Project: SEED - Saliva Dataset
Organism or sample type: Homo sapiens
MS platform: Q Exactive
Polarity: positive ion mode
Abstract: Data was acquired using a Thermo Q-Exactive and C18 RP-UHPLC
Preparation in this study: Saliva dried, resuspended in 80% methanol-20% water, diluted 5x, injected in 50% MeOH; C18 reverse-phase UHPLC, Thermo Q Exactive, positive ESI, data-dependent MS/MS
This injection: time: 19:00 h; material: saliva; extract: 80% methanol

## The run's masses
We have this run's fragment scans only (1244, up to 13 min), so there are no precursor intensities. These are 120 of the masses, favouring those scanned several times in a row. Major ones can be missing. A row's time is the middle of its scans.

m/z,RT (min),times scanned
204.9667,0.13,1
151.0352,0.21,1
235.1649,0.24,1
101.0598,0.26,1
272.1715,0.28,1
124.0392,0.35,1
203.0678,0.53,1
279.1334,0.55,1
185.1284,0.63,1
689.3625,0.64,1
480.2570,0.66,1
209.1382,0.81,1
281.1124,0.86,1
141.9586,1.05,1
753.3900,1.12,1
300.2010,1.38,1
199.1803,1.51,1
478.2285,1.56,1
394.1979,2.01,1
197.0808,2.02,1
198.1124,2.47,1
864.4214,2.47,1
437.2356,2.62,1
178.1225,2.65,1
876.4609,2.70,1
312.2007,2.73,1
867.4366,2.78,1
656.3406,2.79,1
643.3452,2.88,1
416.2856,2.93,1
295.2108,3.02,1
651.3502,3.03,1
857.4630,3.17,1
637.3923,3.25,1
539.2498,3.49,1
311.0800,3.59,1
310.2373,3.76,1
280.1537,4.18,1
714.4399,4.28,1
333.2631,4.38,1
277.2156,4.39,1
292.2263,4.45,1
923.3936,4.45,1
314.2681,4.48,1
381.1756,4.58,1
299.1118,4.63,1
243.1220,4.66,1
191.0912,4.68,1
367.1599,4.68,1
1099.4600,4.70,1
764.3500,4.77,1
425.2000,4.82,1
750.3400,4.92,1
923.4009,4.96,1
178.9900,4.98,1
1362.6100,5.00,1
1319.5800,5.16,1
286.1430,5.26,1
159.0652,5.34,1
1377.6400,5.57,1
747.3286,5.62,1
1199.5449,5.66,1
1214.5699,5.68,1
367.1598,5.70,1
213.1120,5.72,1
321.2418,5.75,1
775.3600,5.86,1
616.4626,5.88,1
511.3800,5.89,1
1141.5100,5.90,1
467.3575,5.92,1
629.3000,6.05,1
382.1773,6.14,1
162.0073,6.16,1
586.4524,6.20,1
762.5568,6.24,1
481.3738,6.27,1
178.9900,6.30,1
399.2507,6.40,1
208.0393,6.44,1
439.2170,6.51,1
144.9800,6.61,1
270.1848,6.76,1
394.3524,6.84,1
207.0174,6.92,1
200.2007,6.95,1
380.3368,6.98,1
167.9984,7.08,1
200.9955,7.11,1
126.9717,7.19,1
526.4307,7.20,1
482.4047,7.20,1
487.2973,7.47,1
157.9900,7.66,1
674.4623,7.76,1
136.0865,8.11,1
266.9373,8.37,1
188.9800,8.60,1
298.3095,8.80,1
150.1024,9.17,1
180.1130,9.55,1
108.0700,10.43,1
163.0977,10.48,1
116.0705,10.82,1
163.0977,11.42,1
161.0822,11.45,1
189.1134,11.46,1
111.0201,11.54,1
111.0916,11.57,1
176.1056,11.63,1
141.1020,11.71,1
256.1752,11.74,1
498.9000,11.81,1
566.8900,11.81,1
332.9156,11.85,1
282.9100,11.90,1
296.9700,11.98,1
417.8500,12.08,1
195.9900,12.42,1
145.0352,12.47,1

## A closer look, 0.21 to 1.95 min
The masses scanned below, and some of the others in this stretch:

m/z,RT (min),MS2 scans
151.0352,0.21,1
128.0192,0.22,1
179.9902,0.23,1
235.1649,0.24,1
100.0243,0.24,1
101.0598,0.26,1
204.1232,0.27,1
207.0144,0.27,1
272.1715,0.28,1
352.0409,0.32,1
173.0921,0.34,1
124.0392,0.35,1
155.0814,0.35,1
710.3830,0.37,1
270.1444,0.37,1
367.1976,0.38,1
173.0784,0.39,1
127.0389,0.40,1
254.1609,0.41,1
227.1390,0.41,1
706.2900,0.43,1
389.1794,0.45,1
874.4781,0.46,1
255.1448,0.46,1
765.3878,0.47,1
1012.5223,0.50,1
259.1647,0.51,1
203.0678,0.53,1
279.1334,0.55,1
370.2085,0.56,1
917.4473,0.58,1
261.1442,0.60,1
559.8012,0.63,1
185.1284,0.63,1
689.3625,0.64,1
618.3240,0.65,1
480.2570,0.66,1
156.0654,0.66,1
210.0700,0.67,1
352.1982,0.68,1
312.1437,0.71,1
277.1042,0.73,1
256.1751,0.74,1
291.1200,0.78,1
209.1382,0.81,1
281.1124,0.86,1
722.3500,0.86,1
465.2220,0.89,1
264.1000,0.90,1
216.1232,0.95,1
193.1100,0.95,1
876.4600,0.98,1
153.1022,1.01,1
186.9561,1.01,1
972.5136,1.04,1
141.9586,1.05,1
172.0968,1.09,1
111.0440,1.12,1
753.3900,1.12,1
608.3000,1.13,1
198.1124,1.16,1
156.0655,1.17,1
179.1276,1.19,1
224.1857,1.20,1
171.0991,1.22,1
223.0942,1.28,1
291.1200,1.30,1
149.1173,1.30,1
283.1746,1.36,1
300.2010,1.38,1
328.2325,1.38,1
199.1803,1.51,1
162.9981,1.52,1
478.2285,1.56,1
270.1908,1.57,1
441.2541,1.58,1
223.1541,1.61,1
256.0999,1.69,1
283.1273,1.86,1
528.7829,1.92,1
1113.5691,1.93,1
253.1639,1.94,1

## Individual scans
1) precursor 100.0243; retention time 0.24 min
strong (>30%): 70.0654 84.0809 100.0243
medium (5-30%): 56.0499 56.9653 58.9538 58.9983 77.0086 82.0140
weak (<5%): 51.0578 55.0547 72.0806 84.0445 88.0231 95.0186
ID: Mass differences fit H2O to 82.0140.

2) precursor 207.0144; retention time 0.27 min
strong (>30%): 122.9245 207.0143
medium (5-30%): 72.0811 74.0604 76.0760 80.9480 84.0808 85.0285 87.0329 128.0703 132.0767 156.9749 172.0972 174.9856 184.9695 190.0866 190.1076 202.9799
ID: No confident match or formula.

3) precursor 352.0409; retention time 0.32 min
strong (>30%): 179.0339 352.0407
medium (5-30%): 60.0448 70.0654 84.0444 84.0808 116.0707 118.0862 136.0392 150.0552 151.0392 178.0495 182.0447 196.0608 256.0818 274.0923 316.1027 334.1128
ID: Fragments with one fitting formula: 118.0862 C5H12NO2+, 116.0707 C5H10NO2+, 84.0808 C5H10N+, 84.0444 C4H6NO+, 70.0654 C4H8N+, 60.0448 C2H6NO+. Possible markers: 84.0808 (lysine or pipecolate immonium), 84.0444 (glutamate or glutamine fragment), 70.0654 (proline immonium). Candidate ion formulas, none certain: C13H10N3O9+ 0.17.

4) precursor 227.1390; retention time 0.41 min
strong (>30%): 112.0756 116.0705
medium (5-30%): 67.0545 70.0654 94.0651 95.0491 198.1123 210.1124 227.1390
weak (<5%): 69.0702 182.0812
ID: Likely formula C11H18N2O3 ([M+H]+, ion C11H19N2O3+). Class: Carboxylic acids and derivatives.
Fragment ions:
  227.1390 C11H19N2O3+ (precursor)
  210.1124 C11H16NO3+
  198.1123 C10H16NO3+
  182.0812 C9H12NO3+
  116.0705 C5H10NO2+
  112.0756 C6H10NO+
  95.0491 C6H7O+
  94.0651 C6H8N+
  70.0654 C4H8N+
  69.0702 C5H9+
  67.0545 C5H7+

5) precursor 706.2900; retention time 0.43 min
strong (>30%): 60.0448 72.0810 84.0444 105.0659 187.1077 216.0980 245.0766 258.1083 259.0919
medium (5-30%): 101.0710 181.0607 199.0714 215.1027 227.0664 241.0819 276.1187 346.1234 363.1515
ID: Likely formula C27H43N7O15 ([M+H]+, ion C27H44N7O15+).
Fragment ions:
  276.1187 C10H18N3O6+
  259.0919 C10H15N2O6+
  258.1083 C10H16N3O5+
  245.0766 C9H13N2O6+
  241.0819 C10H13N2O5+
  227.0664 C9H11N2O5+
  216.0980 C8H14N3O4+
  215.1027 C9H15N2O4+
  199.0714 C8H11N2O4+
  187.1077 C8H15N2O3+
  181.0607 C8H9N2O3+
  105.0659 C3H9N2O2+
  101.0710 C4H9N2O+
  84.0444 C4H6NO+
  72.0810 C4H10N+
  60.0448 C2H6NO+

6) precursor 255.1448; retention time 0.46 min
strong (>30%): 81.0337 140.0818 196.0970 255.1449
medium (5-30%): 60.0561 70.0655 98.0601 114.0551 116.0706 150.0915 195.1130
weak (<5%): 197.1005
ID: Likely formula C11H18N4O3 ([M+H]+, ion C11H19N4O3+). Class: Carboxylic acids and derivatives.
Fragment ions:
  255.1449 C11H19N4O3+ (precursor)
  196.0970 C10H14NO3+
  195.1130 C10H15N2O2+
  150.0915 C9H12NO+
  140.0818 C6H10N3O+
  116.0706 C5H10NO2+
  114.0551 C5H8NO2+
  98.0601 C5H8NO+
  81.0337 C5H5O+
  70.0655 C4H8N+

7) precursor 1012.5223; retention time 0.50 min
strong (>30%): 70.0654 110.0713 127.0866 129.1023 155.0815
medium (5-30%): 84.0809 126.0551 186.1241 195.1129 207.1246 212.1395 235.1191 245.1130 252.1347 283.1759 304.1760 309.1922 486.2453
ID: Composition C46H70N13O13+; not identified further.
Fragment ions:
  252.1347 C12H18N3O3+
  245.1130 C10H17N2O5+
  235.1191 C11H15N4O2+
  212.1395 C10H18N3O2+
  207.1246 C10H15N4O+
  195.1129 C10H15N2O2+
  186.1241 C8H16N3O2+
  155.0815 C7H11N2O2+
  129.1023 C6H13N2O+
  127.0866 C6H11N2O+
  126.0551 C6H8NO2+
  110.0713 C5H8N3+
  84.0809 C5H10N+
  70.0654 C4H8N+

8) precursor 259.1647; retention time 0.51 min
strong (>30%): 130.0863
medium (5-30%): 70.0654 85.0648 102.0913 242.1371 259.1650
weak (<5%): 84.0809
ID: Composition C12H23N2O4+; not identified further. Class: Carboxylic acids and derivatives.
Fragment ions:
  259.1650 C12H23N2O4+ (precursor)
  130.0863 C6H12NO2+
  102.0913 C5H12NO+
  85.0648 C5H9O+
  84.0809 C5H10N+
  70.0654 C4H8N+

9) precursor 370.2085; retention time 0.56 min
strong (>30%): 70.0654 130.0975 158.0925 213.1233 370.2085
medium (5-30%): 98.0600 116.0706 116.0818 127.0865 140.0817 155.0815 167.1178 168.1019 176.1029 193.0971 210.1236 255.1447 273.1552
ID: Best ion formula, uncertain: C16H28N5O5+.
Fragment ions:
  370.2085 C16H28N5O5+ (precursor)
  273.1552 C11H21N4O4+
  255.1447 C11H19N4O3+
  213.1233 C10H17N2O3+
  210.1236 C10H16N3O2+
  193.0971 C10H13N2O2+
  176.1029 C6H14N3O3+
  168.1019 C9H14NO2+
  167.1178 C9H15N2O+
  158.0925 C6H12N3O2+
  155.0815 C7H11N2O2+
  140.0817 C6H10N3O+
  130.0975 C5H12N3O+
  127.0865 C6H11N2O+
  116.0818 C4H10N3O+
  116.0706 C5H10NO2+
  98.0600 C5H8NO+
  70.0654 C4H8N+

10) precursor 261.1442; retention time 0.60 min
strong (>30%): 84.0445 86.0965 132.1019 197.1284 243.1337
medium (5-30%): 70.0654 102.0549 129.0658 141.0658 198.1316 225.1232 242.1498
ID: Likely formula C11H20N2O5 ([M+H]+, ion C11H21N2O5+).
Fragment ions:
  243.1337 C11H19N2O4+
  225.1232 C11H17N2O3+
  197.1284 C10H17N2O2+
  141.0658 C6H9N2O2+
  132.1019 C6H14NO2+
  129.0658 C5H9N2O2+
  102.0549 C4H8NO2+
  86.0965 C5H12N+
  84.0445 C4H6NO+
  70.0654 C4H8N+
Chance of each structure for C11H20N2O5 [M+H]+:
  glutamylisoleucine, CCC(C)C(NC(=O)C(N)CCC(=O)O)C(=O)O: 0.43
  Glu-Leu, CC(C)CC(NC(=O)C(N)CCC(=O)O)C(=O)O: 0.03
  gamma-Glu-Ile, CCC(C)C(NC(=O)CCC(N)C(=O)O)C(=O)O: 0.03
  none of these: 0.51

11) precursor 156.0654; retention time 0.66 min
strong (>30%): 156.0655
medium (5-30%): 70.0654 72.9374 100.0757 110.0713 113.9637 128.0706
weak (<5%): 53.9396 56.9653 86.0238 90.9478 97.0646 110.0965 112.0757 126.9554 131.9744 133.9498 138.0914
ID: Composition C7H10NO3+; not identified further.
Fragment ions:
  156.0655 C7H10NO3+ (precursor)
  128.0706 C6H10NO2+
  112.0757 C6H10NO+
  100.0757 C5H10NO+
  97.0646 C6H9O+
  86.0238 C3H4NO2+
  70.0654 C4H8N+

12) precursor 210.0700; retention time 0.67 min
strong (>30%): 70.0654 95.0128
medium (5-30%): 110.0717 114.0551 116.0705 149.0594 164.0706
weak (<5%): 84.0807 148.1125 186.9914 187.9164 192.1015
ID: Fragments with one fitting formula: 70.0654 C4H8N+. Possible markers: 70.0654 (proline immonium).

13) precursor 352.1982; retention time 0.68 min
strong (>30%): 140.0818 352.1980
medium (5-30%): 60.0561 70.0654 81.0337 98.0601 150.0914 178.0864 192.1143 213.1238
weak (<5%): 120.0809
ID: Fragments with one fitting formula: 150.0914 C9H12NO+, 140.0818 C6H10N3O+, 98.0601 C5H8NO+, 81.0337 C5H5O+, 70.0654 C4H8N+. Possible markers: 70.0654 (proline immonium). Candidate ion formulas, none certain: C16H26N5O4+ 0.32.

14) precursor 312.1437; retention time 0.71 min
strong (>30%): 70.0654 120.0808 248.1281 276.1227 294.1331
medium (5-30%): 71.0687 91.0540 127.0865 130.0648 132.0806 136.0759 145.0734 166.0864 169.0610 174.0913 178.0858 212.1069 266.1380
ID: Likely formula C15H21NO6 ([M+H]+, ion C15H22NO6+).
Fragment ions:
  294.1331 C15H20NO5+
  276.1227 C15H18NO4+
  266.1380 C14H20NO4+
  248.1281 C14H18NO3+
  212.1069 C14H14NO+
  178.0858 C10H12NO2+
  174.0913 C11H12NO+
  166.0864 C9H12NO2+
  136.0759 C8H10NO+
  132.0806 C9H10N+
  130.0648 C9H8N+
  120.0808 C8H10N+
  91.0540 C7H7+
  70.0654 C4H8N+

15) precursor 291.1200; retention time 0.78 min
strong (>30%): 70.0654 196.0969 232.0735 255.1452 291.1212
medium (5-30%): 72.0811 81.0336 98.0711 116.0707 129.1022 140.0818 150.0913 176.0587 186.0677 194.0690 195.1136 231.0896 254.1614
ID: Fragments with one fitting formula: 150.0913 C9H12NO+, 140.0818 C6H10N3O+, 129.1022 C6H13N2O+, 116.0707 C5H10NO2+, 98.0711 C4H8N3+, 81.0336 C5H5O+, 72.0811 C4H10N+, 70.0654 C4H8N+. Possible markers: 70.0654 (proline immonium).

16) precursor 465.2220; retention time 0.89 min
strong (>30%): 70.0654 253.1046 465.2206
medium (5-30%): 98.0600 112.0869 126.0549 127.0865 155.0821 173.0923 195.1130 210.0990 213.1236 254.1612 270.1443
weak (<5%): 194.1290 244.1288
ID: Fragments with one fitting formula: 173.0923 C7H13N2O3+, 127.0865 C6H11N2O+, 126.0549 C6H8NO2+, 112.0869 C5H10N3+, 98.0600 C5H8NO+, 70.0654 C4H8N+. Possible markers: 70.0654 (proline immonium). Candidate ion formulas, none certain: C17H34N6O7P+ 0.10.

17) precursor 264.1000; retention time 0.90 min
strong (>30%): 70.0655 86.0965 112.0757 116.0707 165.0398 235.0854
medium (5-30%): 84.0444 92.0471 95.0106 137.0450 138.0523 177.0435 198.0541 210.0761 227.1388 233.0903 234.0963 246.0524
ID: Fragments with one fitting formula: 116.0707 C5H10NO2+, 112.0757 C6H10NO+, 86.0965 C5H12N+, 84.0444 C4H6NO+, 70.0655 C4H8N+. Possible markers: 86.0965 (leucine or isoleucine immonium), 84.0444 (glutamate or glutamine fragment), 70.0655 (proline immonium).

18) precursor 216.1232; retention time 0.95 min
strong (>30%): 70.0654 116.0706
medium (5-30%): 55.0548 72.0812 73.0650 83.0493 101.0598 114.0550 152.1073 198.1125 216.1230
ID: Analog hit: 3-hydroxypentanoyl leucine | CCC(O)CC(=O)NC(CC(C)C)C(=O)O | [M+H]+ | delta -16.0313 | -CH4. (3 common, 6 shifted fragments) That gives C10H17NO4 ([M+H]+). Treat the relationship as a lead only.
Fragment ions:
  216.1230 C10H18NO4+ (precursor)
  198.1125 C10H16NO3+
  152.1073 C9H14NO+
  116.0706 C5H10NO2+
  114.0550 C5H8NO2+
  101.0598 C5H9O2+
  83.0493 C5H7O+
  70.0654 C4H8N+
  55.0548 C4H7+

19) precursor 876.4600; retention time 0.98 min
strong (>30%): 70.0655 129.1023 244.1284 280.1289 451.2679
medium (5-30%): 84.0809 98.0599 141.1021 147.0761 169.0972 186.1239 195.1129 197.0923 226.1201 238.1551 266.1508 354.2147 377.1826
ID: Fragments with one fitting formula: 169.0972 C8H13N2O2+, 147.0761 C5H11N2O3+, 129.1023 C6H13N2O+, 84.0809 C5H10N+, 70.0655 C4H8N+. Possible markers: 70.0655 (proline immonium).

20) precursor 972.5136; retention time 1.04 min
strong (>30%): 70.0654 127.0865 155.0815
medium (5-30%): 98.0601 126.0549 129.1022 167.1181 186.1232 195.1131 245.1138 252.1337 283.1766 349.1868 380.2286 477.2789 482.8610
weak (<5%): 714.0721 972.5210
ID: Fragments with one fitting formula: 167.1181 C9H15N2O+, 155.0815 C7H11N2O2+, 129.1022 C6H13N2O+, 127.0865 C6H11N2O+, 126.0549 C6H8NO2+, 98.0601 C5H8NO+, 70.0654 C4H8N+. Possible markers: 70.0654 (proline immonium).

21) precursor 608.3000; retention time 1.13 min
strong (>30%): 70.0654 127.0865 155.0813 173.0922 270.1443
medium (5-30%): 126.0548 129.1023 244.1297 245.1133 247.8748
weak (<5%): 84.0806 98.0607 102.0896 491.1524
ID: Likely formula C27H41N7O9 ([M+H]+, ion C27H42N7O9+).
Fragment ions:
  270.1443 C12H20N3O4+
  245.1133 C10H17N2O5+
  173.0922 C7H13N2O3+
  155.0813 C7H11N2O2+
  129.1023 C6H13N2O+
  127.0865 C6H11N2O+
  126.0548 C6H8NO2+
  98.0607 C5H8NO+
  84.0806 C5H10N+
  70.0654 C4H8N+

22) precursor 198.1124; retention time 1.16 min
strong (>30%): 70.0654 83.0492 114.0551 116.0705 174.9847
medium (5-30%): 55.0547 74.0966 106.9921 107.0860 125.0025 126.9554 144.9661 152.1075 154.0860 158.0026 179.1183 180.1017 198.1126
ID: Likely formula C10H15NO3 ([M+H]+, ion C10H16NO3+). Class: Carboxylic acids and derivatives.
Fragment ions:
  198.1126 C10H16NO3+ (precursor)
  180.1017 C10H14NO2+
  154.0860 C8H12NO2+
  152.1075 C9H14NO+
  116.0705 C5H10NO2+
  114.0551 C5H8NO2+
  107.0860 C8H11+
  83.0492 C5H7O+
  74.0966 C4H12N+
  70.0654 C4H8N+
  55.0547 C4H7+

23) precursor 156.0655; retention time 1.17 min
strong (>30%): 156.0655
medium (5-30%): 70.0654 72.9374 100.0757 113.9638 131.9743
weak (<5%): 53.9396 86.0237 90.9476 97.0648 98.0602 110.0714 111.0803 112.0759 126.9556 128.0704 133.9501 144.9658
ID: Best ion formula, uncertain: C7H10NO3+.

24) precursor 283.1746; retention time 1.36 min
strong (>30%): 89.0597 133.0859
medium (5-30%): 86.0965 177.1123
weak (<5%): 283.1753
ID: C12H26O7, seen as [M+H]+. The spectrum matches Hexaethylene glycol, OCCOCCOCCOCCOCCOCCO (MSI level 2). Isomers are not excluded. (Organic oxygen compounds / Organooxygen compounds).
Fragment ions:
  283.1753 C12H27O7+ (precursor)
  177.1123 C8H17O4+ from *CCOCCOCCOCCO
  133.0859 C6H13O3+ from *CCOCCOCCO
  89.0597 C4H9O2+ from *CCOCCO

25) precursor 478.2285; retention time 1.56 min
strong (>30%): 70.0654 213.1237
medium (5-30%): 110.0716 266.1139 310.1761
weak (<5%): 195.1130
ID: Likely formula C22H31N5O7 ([M+H]+, ion C22H32N5O7+).
Fragment ions:
  310.1761 C15H24N3O4+
  266.1139 C12H16N3O4+
  213.1237 C10H17N2O3+
  195.1130 C10H15N2O2+
  110.0716 C5H8N3+
  70.0654 C4H8N+
Chance of each structure for C22H31N5O7 [M+H]+:
  O=C1CCC(C(=O)NCC(=O)N2CCCC2C(=O)N2CCCC2C(=O)N2CCCC2C(=O)O)N1 (in silico): 0.20
  none of these: 0.80

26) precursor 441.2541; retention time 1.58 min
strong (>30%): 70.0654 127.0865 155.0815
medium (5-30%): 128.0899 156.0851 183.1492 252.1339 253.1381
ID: Likely formula C20H33N5O6 ([M+H]+, ion C20H34N5O6+). Class: Polypeptides. The selected precursor is its M+1 isotope peak.

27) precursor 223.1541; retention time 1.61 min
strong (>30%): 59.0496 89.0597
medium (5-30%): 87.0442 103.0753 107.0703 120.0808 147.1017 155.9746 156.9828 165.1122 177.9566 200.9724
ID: Likely formula C10H22O5 ([M+H]+, ion C10H23O5+). Class: Organooxygen compounds.
Fragment ions:
  165.1122 C7H17O4+
  147.1017 C7H15O3+
  107.0703 C4H11O3+
  103.0753 C5H11O2+
  89.0597 C4H9O2+
  87.0442 C4H7O2+
  59.0496 C3H7O+
Chance of each structure for C10H22O5 [M+H]+:
  2-[2-[2-(2-hydroxyethoxy)ethoxy]propoxy]propan-1-ol, CC(CO)OCC(C)OCCOCCO: 0.23
  CC(O)COC(C)COCCOCCO (in silico): 0.08
  none of these: 0.69

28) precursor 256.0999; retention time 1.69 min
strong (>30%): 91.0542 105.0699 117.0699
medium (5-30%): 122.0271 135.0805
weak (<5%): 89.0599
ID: Likely formula C12H17NO3S ([M+H]+, ion C12H18NO3S+).
Fragment ions:
  135.0805 C9H11O+
  122.0271 C3H8NO2S+
  117.0699 C9H9+
  105.0699 C8H9+
  91.0542 C7H7+
Chance of each structure for C12H17NO3S [M+H]+:
  NC(CSC(CCO)c1ccccc1)C(=O)O (in silico): 0.16
  none of these: 0.84

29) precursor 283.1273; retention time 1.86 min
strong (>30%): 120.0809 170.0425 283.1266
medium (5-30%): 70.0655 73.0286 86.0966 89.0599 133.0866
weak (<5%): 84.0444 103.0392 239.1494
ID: Likely formula C11H20N2O5 ([M+Na]+, ion C11H20N2NaO5+). Class: Carboxylic acids and derivatives.
Fragment ions:
  283.1266 C11H20N2NaO5+ (precursor)
  170.0425 C5H9NNaO4+
  133.0866 C6H13O3+
  120.0809 C8H10N+
  103.0392 C4H7O3+
  89.0599 C4H9O2+
  86.0966 C5H12N+
  84.0444 C4H6NO+
  73.0286 C3H5O2+
  70.0655 C4H8N+
Chance of each structure for C11H20N2O5 [M+Na]+:
  Isoleucylglutamate, CCC(C)C(N)C(=O)NC(CCC(=O)O)C(=O)O: 0.09
  Leu-Glu, CC(C)CC(N)C(=O)NC(CCC(=O)O)C(=O)O: 0.05
  none of these: 0.86

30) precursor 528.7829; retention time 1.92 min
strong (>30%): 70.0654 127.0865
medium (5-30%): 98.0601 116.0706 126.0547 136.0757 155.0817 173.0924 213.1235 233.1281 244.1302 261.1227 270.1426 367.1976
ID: Fragments with one fitting formula: 173.0924 C7H13N2O3+, 155.0817 C7H11N2O2+, 136.0757 C8H10NO+, 127.0865 C6H11N2O+, 116.0706 C5H10NO2+, 98.0601 C5H8NO+, 70.0654 C4H8N+. Possible markers: 136.0757 (tyrosine immonium), 70.0654 (proline immonium).

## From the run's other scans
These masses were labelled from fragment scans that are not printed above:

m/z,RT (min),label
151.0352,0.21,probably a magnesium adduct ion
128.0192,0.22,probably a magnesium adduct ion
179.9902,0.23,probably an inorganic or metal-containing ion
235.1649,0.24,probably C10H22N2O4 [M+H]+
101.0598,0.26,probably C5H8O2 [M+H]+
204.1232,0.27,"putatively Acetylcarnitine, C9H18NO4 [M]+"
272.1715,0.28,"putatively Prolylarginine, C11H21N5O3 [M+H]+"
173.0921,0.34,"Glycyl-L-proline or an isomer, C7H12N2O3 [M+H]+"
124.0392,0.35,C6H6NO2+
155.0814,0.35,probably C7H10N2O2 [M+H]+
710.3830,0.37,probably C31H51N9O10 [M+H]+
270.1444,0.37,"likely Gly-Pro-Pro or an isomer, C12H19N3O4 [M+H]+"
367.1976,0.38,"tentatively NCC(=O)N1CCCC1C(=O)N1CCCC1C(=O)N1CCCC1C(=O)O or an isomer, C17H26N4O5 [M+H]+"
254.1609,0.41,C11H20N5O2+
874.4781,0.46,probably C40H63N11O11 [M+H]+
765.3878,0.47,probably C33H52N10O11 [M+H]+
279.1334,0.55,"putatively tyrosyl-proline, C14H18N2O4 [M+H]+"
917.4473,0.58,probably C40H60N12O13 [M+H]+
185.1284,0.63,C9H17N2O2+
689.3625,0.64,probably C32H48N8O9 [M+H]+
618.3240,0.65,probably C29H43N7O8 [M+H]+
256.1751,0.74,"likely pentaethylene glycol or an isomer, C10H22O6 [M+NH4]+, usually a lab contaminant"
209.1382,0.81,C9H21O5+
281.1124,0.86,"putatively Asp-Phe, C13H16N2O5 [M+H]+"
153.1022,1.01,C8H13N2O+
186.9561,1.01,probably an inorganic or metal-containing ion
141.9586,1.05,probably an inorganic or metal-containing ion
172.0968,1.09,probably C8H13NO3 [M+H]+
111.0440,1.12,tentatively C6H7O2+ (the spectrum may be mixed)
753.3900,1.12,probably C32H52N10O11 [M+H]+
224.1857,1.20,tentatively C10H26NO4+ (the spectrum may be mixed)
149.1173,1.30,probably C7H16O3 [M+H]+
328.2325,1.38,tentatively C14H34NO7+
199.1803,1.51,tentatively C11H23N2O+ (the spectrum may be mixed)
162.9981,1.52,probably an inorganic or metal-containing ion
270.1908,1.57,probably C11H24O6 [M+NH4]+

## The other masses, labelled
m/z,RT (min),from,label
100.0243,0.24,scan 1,not assigned
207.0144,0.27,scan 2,not assigned
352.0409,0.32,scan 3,not assigned
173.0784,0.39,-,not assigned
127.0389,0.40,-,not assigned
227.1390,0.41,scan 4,probably C11H18N2O3 [M+H]+
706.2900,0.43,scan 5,probably C27H43N7O15 [M+H]+
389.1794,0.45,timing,probably [M+Na]+ of the molecule that gives 367.1976 (tentatively NCC(=O)N1CCCC1C(=O)N1CCCC1C(=O)N1CCCC1C(=O)O or an isomer)
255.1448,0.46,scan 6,probably C11H18N4O3 [M+H]+
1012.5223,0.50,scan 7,C46H70N13O13+
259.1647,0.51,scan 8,C12H23N2O4+
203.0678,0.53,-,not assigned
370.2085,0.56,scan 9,tentatively C16H28N5O5+
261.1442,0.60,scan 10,probably C11H20N2O5 [M+H]+
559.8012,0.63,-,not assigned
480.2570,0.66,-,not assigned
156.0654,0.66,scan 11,C7H10NO3+
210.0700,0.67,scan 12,not assigned
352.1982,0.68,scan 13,not assigned
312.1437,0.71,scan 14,probably C15H21NO6 [M+H]+
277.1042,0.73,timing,"probably [M+K]+ of the molecule that gives 256.1751 (likely pentaethylene glycol or an isomer), usually a lab contaminant"
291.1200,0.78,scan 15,not assigned
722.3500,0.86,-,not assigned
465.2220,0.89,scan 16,not assigned
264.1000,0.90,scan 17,not assigned
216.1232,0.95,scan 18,probably C10H17NO4 [M+H]+
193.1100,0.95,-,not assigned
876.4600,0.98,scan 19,not assigned
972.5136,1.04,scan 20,not assigned
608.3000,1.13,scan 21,probably C27H41N7O9 [M+H]+
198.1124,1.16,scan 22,probably C10H15NO3 [M+H]+
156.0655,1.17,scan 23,tentatively C7H10NO3+
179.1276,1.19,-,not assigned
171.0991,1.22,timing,probably [M+Na]+ of the molecule that gives 149.1173 (C7H16O3)
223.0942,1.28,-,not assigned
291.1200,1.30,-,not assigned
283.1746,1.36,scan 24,"putatively Hexaethylene glycol, C12H26O7 [M+H]+, usually a lab contaminant"
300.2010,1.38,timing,"probably [M+NH4]+ of the molecule that gives 283.1746 (putatively Hexaethylene glycol), usually a lab contaminant"
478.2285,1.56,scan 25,probably C22H31N5O7 [M+H]+
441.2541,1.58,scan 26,perhaps an isotope peak of C20H34N5O6+
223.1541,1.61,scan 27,probably C10H22O5 [M+H]+
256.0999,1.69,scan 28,probably C12H17NO3S [M+H]+
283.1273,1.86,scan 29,probably C11H20N2O5 [M+Na]+
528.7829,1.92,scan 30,not assigned
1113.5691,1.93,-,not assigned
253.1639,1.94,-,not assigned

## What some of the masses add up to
- At 0.38 min, 2 masses probably come from one molecule, tentatively NCC(=O)N1CCCC1C(=O)N1CCCC1C(=O)N1CCCC1C(=O)O or an isomer (C17H26N4O5): 367.1976 [M+H]+ and 389.1794 [M+Na]+.
- At 0.74 min, 2 masses probably come from one molecule, likely pentaethylene glycol or an isomer (C10H22O6), usually a lab contaminant: 256.1751 [M+NH4]+ and 277.1042 [M+K]+.
- At 1.30 min, 2 masses probably come from one molecule, C7H16O3: 149.1173 [M+H]+ and 171.0991 [M+Na]+.
- At 1.36 min, 2 masses probably come from one molecule, putatively Hexaethylene glycol (C12H26O7), usually a lab contaminant: 283.1746 [M+H]+ and 300.2010 [M+NH4]+.